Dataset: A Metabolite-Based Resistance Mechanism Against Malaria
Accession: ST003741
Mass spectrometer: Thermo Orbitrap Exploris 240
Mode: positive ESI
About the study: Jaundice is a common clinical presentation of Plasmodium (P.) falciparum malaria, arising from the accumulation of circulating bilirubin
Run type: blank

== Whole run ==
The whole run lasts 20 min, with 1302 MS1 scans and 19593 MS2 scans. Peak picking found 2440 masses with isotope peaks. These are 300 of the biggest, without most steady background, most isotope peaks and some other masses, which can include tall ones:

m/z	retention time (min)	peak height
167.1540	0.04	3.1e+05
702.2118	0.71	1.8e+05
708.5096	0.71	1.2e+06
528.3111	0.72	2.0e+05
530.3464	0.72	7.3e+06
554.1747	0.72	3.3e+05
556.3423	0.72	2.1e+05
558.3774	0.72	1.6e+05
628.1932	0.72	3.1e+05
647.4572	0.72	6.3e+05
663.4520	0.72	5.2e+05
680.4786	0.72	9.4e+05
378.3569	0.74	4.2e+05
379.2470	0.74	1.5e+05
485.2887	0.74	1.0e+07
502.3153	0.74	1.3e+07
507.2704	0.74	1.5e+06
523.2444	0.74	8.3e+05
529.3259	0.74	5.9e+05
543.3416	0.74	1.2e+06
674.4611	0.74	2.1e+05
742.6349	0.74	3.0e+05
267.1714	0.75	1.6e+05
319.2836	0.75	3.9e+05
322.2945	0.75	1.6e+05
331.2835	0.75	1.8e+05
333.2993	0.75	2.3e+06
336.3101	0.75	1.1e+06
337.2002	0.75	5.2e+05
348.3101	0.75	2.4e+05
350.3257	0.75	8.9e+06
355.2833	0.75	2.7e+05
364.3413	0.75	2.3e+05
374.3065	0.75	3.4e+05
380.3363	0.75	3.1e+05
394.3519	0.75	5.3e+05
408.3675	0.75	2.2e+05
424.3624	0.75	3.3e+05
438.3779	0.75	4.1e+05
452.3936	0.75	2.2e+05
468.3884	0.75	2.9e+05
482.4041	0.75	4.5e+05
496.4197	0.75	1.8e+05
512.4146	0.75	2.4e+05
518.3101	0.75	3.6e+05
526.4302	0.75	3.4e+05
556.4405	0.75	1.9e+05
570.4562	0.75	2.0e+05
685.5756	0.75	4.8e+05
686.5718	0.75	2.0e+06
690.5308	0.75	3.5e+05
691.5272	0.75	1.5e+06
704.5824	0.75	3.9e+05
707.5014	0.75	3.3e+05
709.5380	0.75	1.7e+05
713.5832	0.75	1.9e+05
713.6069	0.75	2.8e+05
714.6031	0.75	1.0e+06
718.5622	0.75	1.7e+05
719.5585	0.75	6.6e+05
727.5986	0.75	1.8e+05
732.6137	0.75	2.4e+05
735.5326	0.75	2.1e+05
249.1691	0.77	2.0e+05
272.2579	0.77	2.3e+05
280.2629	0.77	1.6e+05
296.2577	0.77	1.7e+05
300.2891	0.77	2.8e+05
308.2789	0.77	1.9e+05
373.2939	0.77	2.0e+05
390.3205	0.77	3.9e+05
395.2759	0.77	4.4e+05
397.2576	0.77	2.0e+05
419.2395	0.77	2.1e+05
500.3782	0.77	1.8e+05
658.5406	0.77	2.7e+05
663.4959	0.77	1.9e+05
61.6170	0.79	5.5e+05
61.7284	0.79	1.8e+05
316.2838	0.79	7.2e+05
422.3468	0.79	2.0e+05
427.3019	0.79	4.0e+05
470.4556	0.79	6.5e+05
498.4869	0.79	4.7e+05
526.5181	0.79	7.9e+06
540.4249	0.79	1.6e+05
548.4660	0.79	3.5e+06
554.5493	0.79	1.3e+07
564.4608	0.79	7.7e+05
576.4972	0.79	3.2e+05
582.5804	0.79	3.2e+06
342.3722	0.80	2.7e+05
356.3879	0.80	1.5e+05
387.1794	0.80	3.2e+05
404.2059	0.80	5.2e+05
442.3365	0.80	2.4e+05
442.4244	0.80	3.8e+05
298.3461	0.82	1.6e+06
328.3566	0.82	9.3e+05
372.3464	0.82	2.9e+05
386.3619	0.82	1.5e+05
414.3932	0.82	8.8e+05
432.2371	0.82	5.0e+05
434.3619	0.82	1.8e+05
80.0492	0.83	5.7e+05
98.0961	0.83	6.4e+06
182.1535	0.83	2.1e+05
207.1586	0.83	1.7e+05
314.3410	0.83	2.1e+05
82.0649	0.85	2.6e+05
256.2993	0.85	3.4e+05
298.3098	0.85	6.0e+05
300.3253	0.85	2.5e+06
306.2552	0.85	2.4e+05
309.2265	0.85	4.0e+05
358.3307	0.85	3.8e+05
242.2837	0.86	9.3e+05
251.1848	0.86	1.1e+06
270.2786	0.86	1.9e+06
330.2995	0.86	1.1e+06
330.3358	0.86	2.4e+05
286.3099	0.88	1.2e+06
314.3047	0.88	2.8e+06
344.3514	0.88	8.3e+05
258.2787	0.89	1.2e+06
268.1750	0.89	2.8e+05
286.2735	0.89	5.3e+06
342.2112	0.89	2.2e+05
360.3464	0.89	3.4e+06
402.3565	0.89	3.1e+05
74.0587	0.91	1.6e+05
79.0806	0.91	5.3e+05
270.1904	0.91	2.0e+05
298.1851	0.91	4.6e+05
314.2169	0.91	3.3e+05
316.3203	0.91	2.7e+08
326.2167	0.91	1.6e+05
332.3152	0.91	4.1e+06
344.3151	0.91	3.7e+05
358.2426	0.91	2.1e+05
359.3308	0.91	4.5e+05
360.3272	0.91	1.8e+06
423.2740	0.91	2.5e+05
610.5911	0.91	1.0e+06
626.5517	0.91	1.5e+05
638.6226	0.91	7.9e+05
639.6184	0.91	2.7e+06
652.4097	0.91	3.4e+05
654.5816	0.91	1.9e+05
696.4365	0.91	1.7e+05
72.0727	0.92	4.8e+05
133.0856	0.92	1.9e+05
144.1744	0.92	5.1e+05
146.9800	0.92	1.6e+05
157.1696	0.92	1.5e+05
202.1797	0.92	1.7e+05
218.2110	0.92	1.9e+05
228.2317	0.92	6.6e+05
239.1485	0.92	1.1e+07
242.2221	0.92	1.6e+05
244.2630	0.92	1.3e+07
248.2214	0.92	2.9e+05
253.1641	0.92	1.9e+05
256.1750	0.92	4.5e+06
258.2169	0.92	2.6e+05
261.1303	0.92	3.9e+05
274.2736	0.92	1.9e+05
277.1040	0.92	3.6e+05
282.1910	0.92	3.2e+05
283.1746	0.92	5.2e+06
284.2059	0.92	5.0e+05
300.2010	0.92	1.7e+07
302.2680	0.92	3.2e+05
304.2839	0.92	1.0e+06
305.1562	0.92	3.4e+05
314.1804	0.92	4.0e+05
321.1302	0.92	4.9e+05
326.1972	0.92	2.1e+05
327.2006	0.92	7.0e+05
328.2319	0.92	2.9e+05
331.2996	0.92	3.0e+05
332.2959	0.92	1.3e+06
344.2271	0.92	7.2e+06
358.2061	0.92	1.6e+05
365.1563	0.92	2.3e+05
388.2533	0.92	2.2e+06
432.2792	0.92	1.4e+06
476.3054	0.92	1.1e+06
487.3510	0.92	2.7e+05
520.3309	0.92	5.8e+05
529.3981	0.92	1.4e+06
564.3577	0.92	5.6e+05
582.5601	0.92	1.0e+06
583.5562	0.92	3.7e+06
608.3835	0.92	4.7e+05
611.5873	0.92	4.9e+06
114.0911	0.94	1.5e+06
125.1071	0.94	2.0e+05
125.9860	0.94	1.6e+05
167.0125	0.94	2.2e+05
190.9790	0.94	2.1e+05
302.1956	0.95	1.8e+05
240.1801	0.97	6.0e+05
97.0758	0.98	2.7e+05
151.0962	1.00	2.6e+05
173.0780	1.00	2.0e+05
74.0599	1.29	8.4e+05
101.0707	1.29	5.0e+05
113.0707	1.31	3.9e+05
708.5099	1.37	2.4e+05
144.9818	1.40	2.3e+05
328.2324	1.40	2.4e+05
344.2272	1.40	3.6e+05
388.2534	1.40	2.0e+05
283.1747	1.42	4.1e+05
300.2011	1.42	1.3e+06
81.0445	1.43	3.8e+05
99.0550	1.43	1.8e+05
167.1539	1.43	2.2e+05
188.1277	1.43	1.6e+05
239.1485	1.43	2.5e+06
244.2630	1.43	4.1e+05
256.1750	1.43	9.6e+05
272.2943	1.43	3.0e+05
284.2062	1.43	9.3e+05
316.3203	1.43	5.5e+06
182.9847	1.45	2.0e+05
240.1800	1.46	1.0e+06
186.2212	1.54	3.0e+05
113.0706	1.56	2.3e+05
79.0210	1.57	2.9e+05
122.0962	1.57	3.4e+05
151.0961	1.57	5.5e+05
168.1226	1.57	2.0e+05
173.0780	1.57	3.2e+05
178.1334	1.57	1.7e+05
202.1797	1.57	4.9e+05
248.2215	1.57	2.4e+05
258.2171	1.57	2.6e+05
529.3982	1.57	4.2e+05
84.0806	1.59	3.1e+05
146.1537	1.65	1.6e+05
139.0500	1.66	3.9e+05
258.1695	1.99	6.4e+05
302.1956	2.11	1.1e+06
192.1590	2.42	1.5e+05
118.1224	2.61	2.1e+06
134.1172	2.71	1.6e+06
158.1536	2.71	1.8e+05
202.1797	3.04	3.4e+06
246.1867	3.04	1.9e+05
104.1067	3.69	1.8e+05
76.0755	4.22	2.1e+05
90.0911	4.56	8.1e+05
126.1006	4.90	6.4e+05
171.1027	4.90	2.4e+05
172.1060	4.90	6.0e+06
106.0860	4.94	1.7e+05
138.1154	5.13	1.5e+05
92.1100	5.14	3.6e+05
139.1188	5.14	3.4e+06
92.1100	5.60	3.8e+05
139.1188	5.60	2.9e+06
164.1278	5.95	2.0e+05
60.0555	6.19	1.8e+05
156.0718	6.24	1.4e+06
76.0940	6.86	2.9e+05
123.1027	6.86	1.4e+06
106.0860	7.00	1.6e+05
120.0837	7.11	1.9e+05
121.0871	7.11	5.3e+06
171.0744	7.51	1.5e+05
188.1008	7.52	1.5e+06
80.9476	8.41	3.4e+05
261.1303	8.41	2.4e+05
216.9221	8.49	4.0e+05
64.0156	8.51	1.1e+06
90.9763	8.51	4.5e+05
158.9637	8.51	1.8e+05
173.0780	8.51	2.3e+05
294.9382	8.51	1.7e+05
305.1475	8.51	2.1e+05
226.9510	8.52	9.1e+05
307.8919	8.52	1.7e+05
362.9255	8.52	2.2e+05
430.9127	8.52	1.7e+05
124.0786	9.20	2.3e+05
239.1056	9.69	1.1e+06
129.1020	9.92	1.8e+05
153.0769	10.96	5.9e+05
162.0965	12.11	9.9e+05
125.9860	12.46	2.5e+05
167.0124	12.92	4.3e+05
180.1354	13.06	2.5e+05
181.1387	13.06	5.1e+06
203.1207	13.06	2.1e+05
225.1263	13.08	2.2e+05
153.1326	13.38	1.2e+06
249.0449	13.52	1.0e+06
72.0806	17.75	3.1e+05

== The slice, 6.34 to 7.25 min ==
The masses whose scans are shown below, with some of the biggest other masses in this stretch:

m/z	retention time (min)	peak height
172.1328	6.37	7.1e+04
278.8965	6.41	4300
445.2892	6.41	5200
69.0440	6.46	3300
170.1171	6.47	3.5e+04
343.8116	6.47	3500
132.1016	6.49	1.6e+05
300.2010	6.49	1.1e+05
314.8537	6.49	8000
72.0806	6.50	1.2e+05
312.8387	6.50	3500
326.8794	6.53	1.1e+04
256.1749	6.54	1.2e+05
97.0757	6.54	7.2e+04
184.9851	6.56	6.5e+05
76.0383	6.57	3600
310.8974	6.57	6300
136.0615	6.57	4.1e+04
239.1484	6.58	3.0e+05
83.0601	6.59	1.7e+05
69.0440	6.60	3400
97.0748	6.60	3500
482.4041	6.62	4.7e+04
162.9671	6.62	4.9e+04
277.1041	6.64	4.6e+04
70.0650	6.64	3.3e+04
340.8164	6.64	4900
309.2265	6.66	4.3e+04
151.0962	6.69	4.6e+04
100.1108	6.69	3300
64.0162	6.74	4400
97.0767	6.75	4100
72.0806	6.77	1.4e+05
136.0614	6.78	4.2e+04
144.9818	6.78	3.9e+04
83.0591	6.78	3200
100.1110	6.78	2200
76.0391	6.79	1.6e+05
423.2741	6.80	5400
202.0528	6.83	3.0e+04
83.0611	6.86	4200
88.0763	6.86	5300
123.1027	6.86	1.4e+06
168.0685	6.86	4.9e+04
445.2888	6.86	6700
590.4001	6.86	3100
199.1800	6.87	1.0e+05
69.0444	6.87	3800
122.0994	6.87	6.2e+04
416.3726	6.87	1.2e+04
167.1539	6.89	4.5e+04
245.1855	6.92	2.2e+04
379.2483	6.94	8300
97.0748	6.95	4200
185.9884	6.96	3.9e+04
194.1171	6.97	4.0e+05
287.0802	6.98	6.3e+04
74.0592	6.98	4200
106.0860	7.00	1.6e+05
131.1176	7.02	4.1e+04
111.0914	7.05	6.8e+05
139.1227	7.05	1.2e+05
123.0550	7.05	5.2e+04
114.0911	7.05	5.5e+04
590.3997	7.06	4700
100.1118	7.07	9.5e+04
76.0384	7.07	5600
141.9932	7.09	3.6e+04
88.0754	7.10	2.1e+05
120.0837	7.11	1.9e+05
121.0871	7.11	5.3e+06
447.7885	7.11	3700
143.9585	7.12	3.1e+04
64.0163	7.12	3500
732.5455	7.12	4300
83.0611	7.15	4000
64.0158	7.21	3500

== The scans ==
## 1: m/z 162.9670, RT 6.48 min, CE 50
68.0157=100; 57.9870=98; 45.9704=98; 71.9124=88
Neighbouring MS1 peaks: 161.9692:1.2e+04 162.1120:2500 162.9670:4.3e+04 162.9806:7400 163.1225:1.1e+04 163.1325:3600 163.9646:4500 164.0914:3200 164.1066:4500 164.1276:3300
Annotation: Reads as inorganic or metal-containing ion.

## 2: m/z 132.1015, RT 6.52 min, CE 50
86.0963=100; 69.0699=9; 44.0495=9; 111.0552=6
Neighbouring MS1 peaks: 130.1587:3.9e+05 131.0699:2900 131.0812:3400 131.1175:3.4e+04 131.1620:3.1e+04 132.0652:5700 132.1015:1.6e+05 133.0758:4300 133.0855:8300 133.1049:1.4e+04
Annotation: Likely Leucine, CC(C)CC(N)C(=O)O or a close isomer (C6H13NO2, [M+H]+). Class: Carboxylic acids and derivatives.
Annotated peaks: 86.0963 C5H12N+; 69.0699 C5H9+; 44.0495 C2H6N+

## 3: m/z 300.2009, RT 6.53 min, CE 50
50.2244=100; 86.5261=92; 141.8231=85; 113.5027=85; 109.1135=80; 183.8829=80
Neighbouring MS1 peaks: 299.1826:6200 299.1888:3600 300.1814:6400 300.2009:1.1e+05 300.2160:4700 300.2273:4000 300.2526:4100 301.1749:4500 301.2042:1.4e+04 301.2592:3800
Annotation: The ion is C12H30NO7+. This scan alone may not settle the call. Much of the strong signal is not assigned to this ion.

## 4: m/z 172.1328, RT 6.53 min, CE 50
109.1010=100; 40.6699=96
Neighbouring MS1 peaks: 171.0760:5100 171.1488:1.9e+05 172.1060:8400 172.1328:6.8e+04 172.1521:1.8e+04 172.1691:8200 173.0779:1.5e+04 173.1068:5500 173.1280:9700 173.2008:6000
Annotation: The ion is C9H18NO2+. This scan alone may not settle the call.
Annotated peaks: 109.1010 C8H13+

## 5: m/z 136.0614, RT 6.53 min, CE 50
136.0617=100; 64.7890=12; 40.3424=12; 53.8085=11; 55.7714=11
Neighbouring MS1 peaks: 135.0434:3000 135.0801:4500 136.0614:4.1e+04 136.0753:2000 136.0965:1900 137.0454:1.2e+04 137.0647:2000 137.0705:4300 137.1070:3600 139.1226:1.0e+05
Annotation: The ion is C5H6N5+. This scan alone may not settle the call.

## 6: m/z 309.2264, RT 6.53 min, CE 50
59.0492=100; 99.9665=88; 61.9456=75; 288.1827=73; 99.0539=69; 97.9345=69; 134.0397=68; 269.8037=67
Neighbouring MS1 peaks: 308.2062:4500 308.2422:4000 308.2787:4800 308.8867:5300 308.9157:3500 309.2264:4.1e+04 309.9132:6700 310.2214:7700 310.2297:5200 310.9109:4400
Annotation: Tentative composition C15H33O6+. This scan alone may not settle the call. Much of the strong signal is not assigned to this ion.

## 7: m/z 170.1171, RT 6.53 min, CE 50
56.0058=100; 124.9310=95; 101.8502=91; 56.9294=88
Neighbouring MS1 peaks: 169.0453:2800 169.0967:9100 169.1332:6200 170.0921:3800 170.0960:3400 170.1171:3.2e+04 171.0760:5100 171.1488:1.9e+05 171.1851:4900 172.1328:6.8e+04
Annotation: Tentative composition C9H16NO2+. This scan alone may not settle the call. Much of the strong signal is not assigned to this ion.

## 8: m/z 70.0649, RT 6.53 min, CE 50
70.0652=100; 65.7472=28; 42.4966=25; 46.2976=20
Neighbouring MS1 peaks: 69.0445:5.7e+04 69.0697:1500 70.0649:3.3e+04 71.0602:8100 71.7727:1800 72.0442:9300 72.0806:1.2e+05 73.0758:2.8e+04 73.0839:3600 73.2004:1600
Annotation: The ion is C4H8N+. This ion alone may not settle the call.

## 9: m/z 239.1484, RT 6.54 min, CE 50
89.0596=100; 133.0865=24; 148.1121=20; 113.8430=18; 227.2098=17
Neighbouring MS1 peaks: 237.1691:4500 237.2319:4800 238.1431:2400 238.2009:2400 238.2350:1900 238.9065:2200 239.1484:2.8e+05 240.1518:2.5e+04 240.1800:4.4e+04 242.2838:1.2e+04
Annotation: Ion C10H23O6+, likely [M+H]+ of C10H22O6; structure open.
Annotated peaks: 133.0865 C6H13O3+; 89.0596 C4H9O2+
Candidates for C10H22O6 [M+H]+, with the chance of each: 36% pentaethylene glycol, OCCOCCOCCOCCOCCO; 64% something else

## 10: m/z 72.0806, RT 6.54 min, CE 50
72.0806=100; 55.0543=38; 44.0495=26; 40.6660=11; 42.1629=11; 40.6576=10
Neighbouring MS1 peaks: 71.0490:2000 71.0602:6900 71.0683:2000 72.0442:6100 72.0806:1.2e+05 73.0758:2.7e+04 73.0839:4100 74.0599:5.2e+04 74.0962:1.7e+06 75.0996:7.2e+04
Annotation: Ion C4H10N+, likely [M+H]+ of C4H9N; structure open.
Annotated peaks: 72.0806 C4H10N+ precursor; 55.0543 C4H7+; 44.0495 C2H6N+
Candidates for C4H9N [M+H]+, with the chance of each: 18% Pyrrolidine, C1CCNC1; 3% butan-1-imine, CCCC=N; 79% something else

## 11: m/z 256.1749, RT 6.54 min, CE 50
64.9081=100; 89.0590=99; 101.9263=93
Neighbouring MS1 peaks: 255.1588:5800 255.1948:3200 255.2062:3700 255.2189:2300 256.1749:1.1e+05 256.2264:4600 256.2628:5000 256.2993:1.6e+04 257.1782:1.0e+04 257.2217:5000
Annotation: The ion is C10H26NO6+. This ion alone may not settle the call.

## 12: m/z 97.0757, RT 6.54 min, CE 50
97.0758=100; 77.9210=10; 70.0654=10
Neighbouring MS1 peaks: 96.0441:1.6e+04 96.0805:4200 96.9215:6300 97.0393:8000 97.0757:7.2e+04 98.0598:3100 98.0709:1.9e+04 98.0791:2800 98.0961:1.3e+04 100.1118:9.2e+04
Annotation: The ion is C5H9N2+.

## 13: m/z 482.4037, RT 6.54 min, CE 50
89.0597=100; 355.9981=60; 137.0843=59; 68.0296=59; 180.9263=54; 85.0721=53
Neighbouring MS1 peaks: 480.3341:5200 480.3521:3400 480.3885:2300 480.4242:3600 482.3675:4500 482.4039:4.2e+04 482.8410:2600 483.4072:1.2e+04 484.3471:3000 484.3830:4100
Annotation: Tentative composition C25H56NO7+. This scan alone may not settle the call.

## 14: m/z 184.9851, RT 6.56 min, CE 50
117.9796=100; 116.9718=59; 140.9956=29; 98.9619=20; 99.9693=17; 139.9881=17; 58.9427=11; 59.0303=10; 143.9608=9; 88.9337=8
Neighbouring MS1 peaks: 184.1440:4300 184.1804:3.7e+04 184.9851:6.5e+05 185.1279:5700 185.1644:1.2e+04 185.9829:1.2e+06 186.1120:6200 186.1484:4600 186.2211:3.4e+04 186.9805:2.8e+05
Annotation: Reads as inorganic or metal-containing ion.

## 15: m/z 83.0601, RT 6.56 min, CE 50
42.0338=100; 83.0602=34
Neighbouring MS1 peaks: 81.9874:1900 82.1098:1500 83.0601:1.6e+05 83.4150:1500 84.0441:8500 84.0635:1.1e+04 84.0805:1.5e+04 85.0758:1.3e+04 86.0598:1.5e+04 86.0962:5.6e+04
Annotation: The ion is C4H7N2+. This scan alone may not settle the call.
Annotated peaks: 83.0602 C4H7N2+ precursor; 42.0338 C2H4N+

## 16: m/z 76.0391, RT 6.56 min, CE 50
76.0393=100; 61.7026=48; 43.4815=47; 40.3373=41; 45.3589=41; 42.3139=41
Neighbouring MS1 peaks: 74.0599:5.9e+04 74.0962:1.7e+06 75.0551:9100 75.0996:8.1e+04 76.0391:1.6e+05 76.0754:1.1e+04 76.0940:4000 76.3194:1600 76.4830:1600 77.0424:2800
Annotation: Tentative composition C2H6NO2+. This scan alone may not settle the call. Much of the strong signal is not assigned to this ion.

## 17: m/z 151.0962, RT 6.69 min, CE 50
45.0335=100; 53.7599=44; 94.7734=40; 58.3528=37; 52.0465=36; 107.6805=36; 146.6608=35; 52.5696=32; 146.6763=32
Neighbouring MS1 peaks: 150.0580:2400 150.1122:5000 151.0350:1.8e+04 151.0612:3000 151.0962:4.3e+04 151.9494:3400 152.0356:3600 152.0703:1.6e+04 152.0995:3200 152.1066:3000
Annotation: The ion is C6H15O4+. Much of the strong signal is not assigned to this ion.

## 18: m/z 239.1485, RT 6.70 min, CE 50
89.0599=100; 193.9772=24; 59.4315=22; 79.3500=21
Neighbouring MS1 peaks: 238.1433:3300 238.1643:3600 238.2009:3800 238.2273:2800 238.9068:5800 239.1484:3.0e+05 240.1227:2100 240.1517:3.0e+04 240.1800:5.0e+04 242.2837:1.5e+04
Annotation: The ion is C10H23O6+. This scan alone may not settle the call.
Annotated peaks: 89.0599 C4H9O2+
Candidates for C10H22O6 [M+H]+, with the chance of each: 39% pentaethylene glycol, OCCOCCOCCOCCOCCO; 61% something else

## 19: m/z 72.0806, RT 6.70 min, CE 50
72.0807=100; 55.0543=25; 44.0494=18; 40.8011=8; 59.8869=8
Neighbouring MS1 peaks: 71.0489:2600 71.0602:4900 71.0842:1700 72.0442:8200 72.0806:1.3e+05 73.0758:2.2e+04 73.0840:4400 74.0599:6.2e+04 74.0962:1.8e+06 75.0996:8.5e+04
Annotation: Ion C4H10N+, likely [M+H]+ of C4H9N; structure open.
Annotated peaks: 72.0807 C4H10N+ precursor; 55.0543 C4H7+; 44.0494 C2H6N+
Candidates for C4H9N [M+H]+, with the chance of each: 13% Pyrrolidine, C1CCNC1; 87% something else

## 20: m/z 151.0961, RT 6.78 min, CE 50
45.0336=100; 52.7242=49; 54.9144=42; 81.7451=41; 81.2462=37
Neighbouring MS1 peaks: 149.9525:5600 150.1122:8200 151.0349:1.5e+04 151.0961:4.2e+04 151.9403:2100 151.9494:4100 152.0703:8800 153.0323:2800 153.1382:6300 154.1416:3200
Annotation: The ion is C6H15O4+. Much of the strong signal is not assigned to this ion.

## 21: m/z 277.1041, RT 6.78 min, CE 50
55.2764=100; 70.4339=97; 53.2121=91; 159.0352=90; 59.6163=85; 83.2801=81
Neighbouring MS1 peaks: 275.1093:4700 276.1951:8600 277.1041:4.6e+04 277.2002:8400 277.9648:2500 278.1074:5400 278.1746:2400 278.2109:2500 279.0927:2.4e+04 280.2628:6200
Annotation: Tentative composition C10H22KO6+. This ion alone may not settle the call. Much of the strong signal is not assigned to this ion.

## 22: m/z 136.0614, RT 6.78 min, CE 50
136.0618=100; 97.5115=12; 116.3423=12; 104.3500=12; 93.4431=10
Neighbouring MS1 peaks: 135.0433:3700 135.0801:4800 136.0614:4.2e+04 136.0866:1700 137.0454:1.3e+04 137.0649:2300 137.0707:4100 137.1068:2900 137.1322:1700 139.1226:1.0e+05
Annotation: The ion is C5H6N5+. This scan alone may not settle the call.

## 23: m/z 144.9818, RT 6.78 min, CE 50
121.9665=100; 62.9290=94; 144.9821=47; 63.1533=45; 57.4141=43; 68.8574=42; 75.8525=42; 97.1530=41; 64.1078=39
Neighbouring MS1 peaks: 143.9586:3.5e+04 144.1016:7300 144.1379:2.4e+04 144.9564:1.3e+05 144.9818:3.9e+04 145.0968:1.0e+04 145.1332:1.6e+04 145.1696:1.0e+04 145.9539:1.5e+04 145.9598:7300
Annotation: Reads as inorganic or metal-containing ion. The spectrum may be mixed.

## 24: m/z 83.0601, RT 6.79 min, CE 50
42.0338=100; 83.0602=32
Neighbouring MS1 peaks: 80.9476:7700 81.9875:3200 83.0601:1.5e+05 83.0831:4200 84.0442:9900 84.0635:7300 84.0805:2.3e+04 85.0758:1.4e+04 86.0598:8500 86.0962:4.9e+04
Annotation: The ion is C4H7N2+. This scan alone may not settle the call.
Annotated peaks: 83.0602 C4H7N2+ precursor; 42.0338 C2H4N+

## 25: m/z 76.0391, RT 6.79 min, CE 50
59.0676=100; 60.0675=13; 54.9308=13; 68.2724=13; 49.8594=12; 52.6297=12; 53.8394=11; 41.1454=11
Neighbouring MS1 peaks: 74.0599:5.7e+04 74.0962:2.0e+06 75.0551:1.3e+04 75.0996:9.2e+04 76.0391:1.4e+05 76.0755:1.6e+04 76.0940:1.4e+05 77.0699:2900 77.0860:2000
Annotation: Tentative composition C2H6NO2+. This scan alone may not settle the call. Much of the strong signal is not assigned to this ion. The spectrum may be mixed.

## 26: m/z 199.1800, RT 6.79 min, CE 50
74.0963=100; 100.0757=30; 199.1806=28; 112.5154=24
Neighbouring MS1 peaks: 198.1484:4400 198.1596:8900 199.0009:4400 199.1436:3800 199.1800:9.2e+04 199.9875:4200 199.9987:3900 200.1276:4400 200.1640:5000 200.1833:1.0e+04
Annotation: Ion C11H23N2O+, likely [M+H]+ of C11H22N2O; structure open. Class: Organic carbonic acids and derivatives.
Annotated peaks: 199.1806 C11H23N2O+ precursor; 100.0757 C5H10NO+; 74.0963 C4H12N+
Candidates for C11H22N2O [M+H]+, with the chance of each: 22% 3-cyclohexyl-1,1-diethylurea, CCN(CC)C(=O)NC1CCCCC1; 78% something else

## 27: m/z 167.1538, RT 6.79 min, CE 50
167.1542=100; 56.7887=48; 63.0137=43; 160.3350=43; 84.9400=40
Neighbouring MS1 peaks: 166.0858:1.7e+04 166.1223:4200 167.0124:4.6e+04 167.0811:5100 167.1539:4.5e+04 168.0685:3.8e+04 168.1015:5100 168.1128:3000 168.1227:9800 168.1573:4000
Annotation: Tentative composition C10H19N2+. This ion alone may not settle the call. Much of the strong signal is not assigned to this ion. The spectrum may be mixed.

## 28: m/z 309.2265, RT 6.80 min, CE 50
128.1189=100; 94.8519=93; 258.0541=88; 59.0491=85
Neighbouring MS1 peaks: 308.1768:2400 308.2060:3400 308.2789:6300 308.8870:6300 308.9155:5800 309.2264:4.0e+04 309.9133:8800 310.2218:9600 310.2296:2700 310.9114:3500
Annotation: Tentative composition C15H33O6+. This scan alone may not settle the call.
Annotated peaks: 59.0491 C3H7O+
Candidates for C15H32O6 [M+H]+, with the chance of each: 22% PPG (5), CC(O)COC(C)COC(C)COC(C)COC(C)CO; 3% CC(O)COCC(C)OC(C)COCC(C)OC(C)CO; 75% something else

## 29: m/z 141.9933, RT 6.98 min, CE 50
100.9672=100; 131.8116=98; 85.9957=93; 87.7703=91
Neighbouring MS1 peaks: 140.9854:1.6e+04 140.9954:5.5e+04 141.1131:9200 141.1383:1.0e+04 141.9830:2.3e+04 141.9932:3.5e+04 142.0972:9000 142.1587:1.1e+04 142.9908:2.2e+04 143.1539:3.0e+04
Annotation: Reads as inorganic or metal-containing ion. This scan alone may not settle the call. The spectrum may be mixed.

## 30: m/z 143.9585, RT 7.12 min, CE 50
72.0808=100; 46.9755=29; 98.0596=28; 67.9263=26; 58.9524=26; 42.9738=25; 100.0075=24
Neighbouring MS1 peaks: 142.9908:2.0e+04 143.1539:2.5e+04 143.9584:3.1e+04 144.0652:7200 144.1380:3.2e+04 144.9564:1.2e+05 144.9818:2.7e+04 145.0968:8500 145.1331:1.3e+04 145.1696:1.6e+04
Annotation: No confident formula. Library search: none. The spectrum may be mixed.

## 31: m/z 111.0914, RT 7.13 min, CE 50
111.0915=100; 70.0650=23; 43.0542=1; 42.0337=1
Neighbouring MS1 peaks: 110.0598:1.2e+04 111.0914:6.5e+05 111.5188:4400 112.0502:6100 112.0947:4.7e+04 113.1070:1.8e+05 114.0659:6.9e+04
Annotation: The ion is C6H11N2+.
Annotated peaks: 111.0915 C6H11N2+ precursor; 70.0650 C4H8N+; 43.0542 C3H7+; 42.0337 C2H4N+

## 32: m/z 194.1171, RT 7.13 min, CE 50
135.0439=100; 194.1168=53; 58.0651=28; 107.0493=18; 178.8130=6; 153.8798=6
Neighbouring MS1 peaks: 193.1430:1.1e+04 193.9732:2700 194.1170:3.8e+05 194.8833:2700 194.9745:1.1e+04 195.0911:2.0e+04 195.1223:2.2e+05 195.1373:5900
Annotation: Precursor loses C3H9N to 135.0439. No confident formula. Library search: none.

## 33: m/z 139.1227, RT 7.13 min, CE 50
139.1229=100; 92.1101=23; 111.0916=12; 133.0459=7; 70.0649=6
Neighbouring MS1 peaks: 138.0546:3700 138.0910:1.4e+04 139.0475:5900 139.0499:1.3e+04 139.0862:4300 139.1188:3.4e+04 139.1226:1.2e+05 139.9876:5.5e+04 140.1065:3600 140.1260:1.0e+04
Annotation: Tentative composition C8H15N2+.

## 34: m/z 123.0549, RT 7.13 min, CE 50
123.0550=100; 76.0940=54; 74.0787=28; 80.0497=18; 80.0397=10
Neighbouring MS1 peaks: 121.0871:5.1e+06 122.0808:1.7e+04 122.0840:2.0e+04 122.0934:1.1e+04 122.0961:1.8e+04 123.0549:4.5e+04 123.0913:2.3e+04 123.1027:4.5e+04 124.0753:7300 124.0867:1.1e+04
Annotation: Tentative composition C6H7N2O+. This scan alone may not settle the call. The spectrum may be mixed.

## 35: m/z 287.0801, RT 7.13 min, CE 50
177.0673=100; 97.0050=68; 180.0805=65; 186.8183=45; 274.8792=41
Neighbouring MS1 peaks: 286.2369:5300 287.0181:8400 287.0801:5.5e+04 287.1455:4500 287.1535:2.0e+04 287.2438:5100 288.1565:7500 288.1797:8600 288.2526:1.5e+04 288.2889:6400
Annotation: [M+H]+ of C9H20O6P2; best candidate, uncertain: CCC1(COP(C)(=O)OC)COP(C)(=O)OC1. This scan alone may not settle the call.
Annotated peaks: 177.0673 C7H14O3P+; 97.0050 CH6O3P+
Candidates for C9H20O6P2 [M+H]+, with the chance of each: 65% CCC1(COP(C)(=O)OC)COP(C)(=O)OC1; 35% something else

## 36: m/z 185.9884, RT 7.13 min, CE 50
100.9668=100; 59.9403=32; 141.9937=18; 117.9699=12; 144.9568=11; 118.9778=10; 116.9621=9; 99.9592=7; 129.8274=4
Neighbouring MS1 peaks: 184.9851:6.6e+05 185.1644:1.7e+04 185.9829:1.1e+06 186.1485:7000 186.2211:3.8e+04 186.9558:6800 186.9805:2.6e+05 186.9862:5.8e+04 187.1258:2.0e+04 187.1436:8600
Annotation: Reads as inorganic or metal-containing ion. The spectrum may be mixed.

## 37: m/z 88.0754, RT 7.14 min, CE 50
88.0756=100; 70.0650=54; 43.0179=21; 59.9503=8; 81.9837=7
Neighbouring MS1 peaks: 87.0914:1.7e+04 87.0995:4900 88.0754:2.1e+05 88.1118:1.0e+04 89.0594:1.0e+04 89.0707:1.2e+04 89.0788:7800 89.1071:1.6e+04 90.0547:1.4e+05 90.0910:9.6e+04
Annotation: Ion C4H10NO+, likely [M+H]+ of C4H9NO; structure open.
Annotated peaks: 88.0756 C4H10NO+ precursor; 70.0650 C4H8N+; 43.0179 C2H3O+

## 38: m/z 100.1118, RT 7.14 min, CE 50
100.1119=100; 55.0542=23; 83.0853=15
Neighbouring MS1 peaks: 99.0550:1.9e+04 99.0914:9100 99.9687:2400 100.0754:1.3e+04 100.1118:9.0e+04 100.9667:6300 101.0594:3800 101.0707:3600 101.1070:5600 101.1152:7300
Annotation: The ion is C6H14N+.
Annotated peaks: 100.1119 C6H14N+ precursor; 83.0853 C6H11+; 55.0542 C4H7+

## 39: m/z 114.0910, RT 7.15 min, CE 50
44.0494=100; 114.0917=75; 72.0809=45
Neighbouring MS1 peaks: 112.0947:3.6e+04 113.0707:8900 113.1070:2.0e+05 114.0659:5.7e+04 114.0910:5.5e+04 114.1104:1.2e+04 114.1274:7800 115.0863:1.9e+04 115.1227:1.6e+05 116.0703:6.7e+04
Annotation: The ion is C6H12NO+.
Annotated peaks: 114.0917 C6H12NO+ precursor; 72.0809 C4H10N+; 44.0494 C2H6N+

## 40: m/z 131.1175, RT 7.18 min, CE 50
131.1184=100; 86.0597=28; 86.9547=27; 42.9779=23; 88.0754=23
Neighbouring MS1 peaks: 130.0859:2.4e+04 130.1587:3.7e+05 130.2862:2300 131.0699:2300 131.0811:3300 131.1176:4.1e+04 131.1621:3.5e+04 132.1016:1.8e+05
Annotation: The ion is C6H15N2O+.
Annotated peaks: 131.1184 C6H15N2O+ precursor; 88.0754 C4H10NO+; 86.0597 C4H8NO+

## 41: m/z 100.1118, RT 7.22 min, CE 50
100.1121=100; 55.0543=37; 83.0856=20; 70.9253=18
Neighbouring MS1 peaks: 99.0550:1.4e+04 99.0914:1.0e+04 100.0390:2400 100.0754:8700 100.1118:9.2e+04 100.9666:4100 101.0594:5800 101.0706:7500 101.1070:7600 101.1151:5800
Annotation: The ion is C6H14N+.
Annotated peaks: 100.1121 C6H14N+ precursor; 83.0856 C6H11+; 55.0543 C4H7+

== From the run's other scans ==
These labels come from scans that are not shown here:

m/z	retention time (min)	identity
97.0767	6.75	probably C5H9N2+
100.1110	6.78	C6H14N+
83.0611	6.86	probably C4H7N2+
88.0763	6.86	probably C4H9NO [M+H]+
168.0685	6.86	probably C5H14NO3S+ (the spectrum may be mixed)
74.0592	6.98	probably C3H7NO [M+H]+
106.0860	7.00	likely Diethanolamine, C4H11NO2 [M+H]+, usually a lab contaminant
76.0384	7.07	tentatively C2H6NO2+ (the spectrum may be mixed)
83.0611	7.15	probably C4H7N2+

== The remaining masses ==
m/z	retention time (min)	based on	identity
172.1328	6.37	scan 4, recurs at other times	probably C9H18NO2+ (perhaps background, or a peak's tail)
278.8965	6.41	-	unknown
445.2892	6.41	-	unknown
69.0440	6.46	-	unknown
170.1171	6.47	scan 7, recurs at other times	tentatively C9H16NO2+ (the spectrum may be mixed) (perhaps background, or a peak's tail)
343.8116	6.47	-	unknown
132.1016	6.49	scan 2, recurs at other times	likely Leucine or an isomer, C6H13NO2 [M+H]+ (perhaps background, or a peak's tail)
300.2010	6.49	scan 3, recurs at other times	probably C12H30NO7+ (the spectrum may be mixed) (perhaps background, or a peak's tail)
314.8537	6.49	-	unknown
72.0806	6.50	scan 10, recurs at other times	probably C4H9N [M+H]+ (perhaps background, or a peak's tail)
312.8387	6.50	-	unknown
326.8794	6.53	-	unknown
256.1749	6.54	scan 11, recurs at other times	probably C10H26NO6+ (perhaps background, or a peak's tail)
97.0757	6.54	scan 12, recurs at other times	probably C5H9N2+ (perhaps background, or a peak's tail)
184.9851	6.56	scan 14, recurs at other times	probably an inorganic or metal-containing ion (perhaps background, or a peak's tail)
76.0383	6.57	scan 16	tentatively C2H6NO2+ (the spectrum may be mixed)
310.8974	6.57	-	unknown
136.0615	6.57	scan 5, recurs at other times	probably C5H6N5+ (perhaps background, or a peak's tail)
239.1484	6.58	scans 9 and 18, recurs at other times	probably C10H22O6 [M+H]+ (perhaps background, or a peak's tail)
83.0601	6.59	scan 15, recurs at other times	probably C4H7N2+ (perhaps background, or a peak's tail)
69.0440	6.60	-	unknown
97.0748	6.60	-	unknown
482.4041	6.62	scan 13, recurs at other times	tentatively C25H56NO7+ (perhaps background, or a peak's tail)
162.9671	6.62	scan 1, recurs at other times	probably an inorganic or metal-containing ion (perhaps background, or a peak's tail)
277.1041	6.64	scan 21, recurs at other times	tentatively C10H22KO6+ (the spectrum may be mixed) (perhaps background, or a peak's tail)
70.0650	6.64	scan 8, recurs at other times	probably C4H8N+ (perhaps background, or a peak's tail)
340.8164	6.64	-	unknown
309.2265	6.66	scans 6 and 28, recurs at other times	tentatively C15H33O6+ (the spectrum may be mixed) (perhaps background, or a peak's tail)
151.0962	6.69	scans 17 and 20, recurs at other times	probably C6H15O4+ (the spectrum may be mixed) (perhaps background, or a peak's tail)
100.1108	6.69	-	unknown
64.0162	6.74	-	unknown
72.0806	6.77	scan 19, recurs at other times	probably C4H9N [M+H]+ (perhaps background, or a peak's tail)
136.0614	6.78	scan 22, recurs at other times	probably C5H6N5+ (perhaps background, or a peak's tail)
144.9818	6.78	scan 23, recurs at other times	probably an inorganic or metal-containing ion (perhaps background, or a peak's tail)
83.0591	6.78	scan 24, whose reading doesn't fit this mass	unknown
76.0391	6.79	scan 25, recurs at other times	tentatively C2H6NO2+ (the spectrum may be mixed) (perhaps background, or a peak's tail)
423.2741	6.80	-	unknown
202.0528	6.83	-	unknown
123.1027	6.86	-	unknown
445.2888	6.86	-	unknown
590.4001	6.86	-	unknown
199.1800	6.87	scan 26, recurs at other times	probably C11H22N2O [M+H]+ (perhaps background, or a peak's tail)
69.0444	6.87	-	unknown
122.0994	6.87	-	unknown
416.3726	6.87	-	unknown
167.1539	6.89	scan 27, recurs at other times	tentatively C10H19N2+ (the spectrum may be mixed) (perhaps background, or a peak's tail)
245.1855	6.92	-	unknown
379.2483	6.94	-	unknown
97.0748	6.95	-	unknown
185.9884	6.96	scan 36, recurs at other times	probably an inorganic or metal-containing ion (perhaps background, or a peak's tail)
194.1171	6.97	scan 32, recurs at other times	unknown (perhaps background, or a peak's tail)
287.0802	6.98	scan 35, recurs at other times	tentatively CCC1(COP(C)(=O)OC)COP(C)(=O)OC1, C9H20O6P2 [M+H]+, usually a lab contaminant (perhaps background, or a peak's tail)
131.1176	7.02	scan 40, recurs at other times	C6H15N2O+ (perhaps background, or a peak's tail)
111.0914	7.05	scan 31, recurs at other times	C6H11N2+ (perhaps background, or a peak's tail)
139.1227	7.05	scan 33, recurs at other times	tentatively C8H15N2+ (perhaps background, or a peak's tail)
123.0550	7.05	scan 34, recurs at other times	tentatively C6H7N2O+ (the spectrum may be mixed) (perhaps background, or a peak's tail)
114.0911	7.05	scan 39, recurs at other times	C6H12NO+ (perhaps background, or a peak's tail)
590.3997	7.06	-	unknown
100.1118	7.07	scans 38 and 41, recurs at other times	C6H14N+ (perhaps background, or a peak's tail)
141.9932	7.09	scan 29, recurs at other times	probably an inorganic or metal-containing ion (perhaps background, or a peak's tail)
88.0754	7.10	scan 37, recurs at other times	probably C4H9NO [M+H]+ (perhaps background, or a peak's tail)
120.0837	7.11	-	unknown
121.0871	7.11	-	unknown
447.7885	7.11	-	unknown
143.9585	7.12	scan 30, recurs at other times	unknown (perhaps background, or a peak's tail)
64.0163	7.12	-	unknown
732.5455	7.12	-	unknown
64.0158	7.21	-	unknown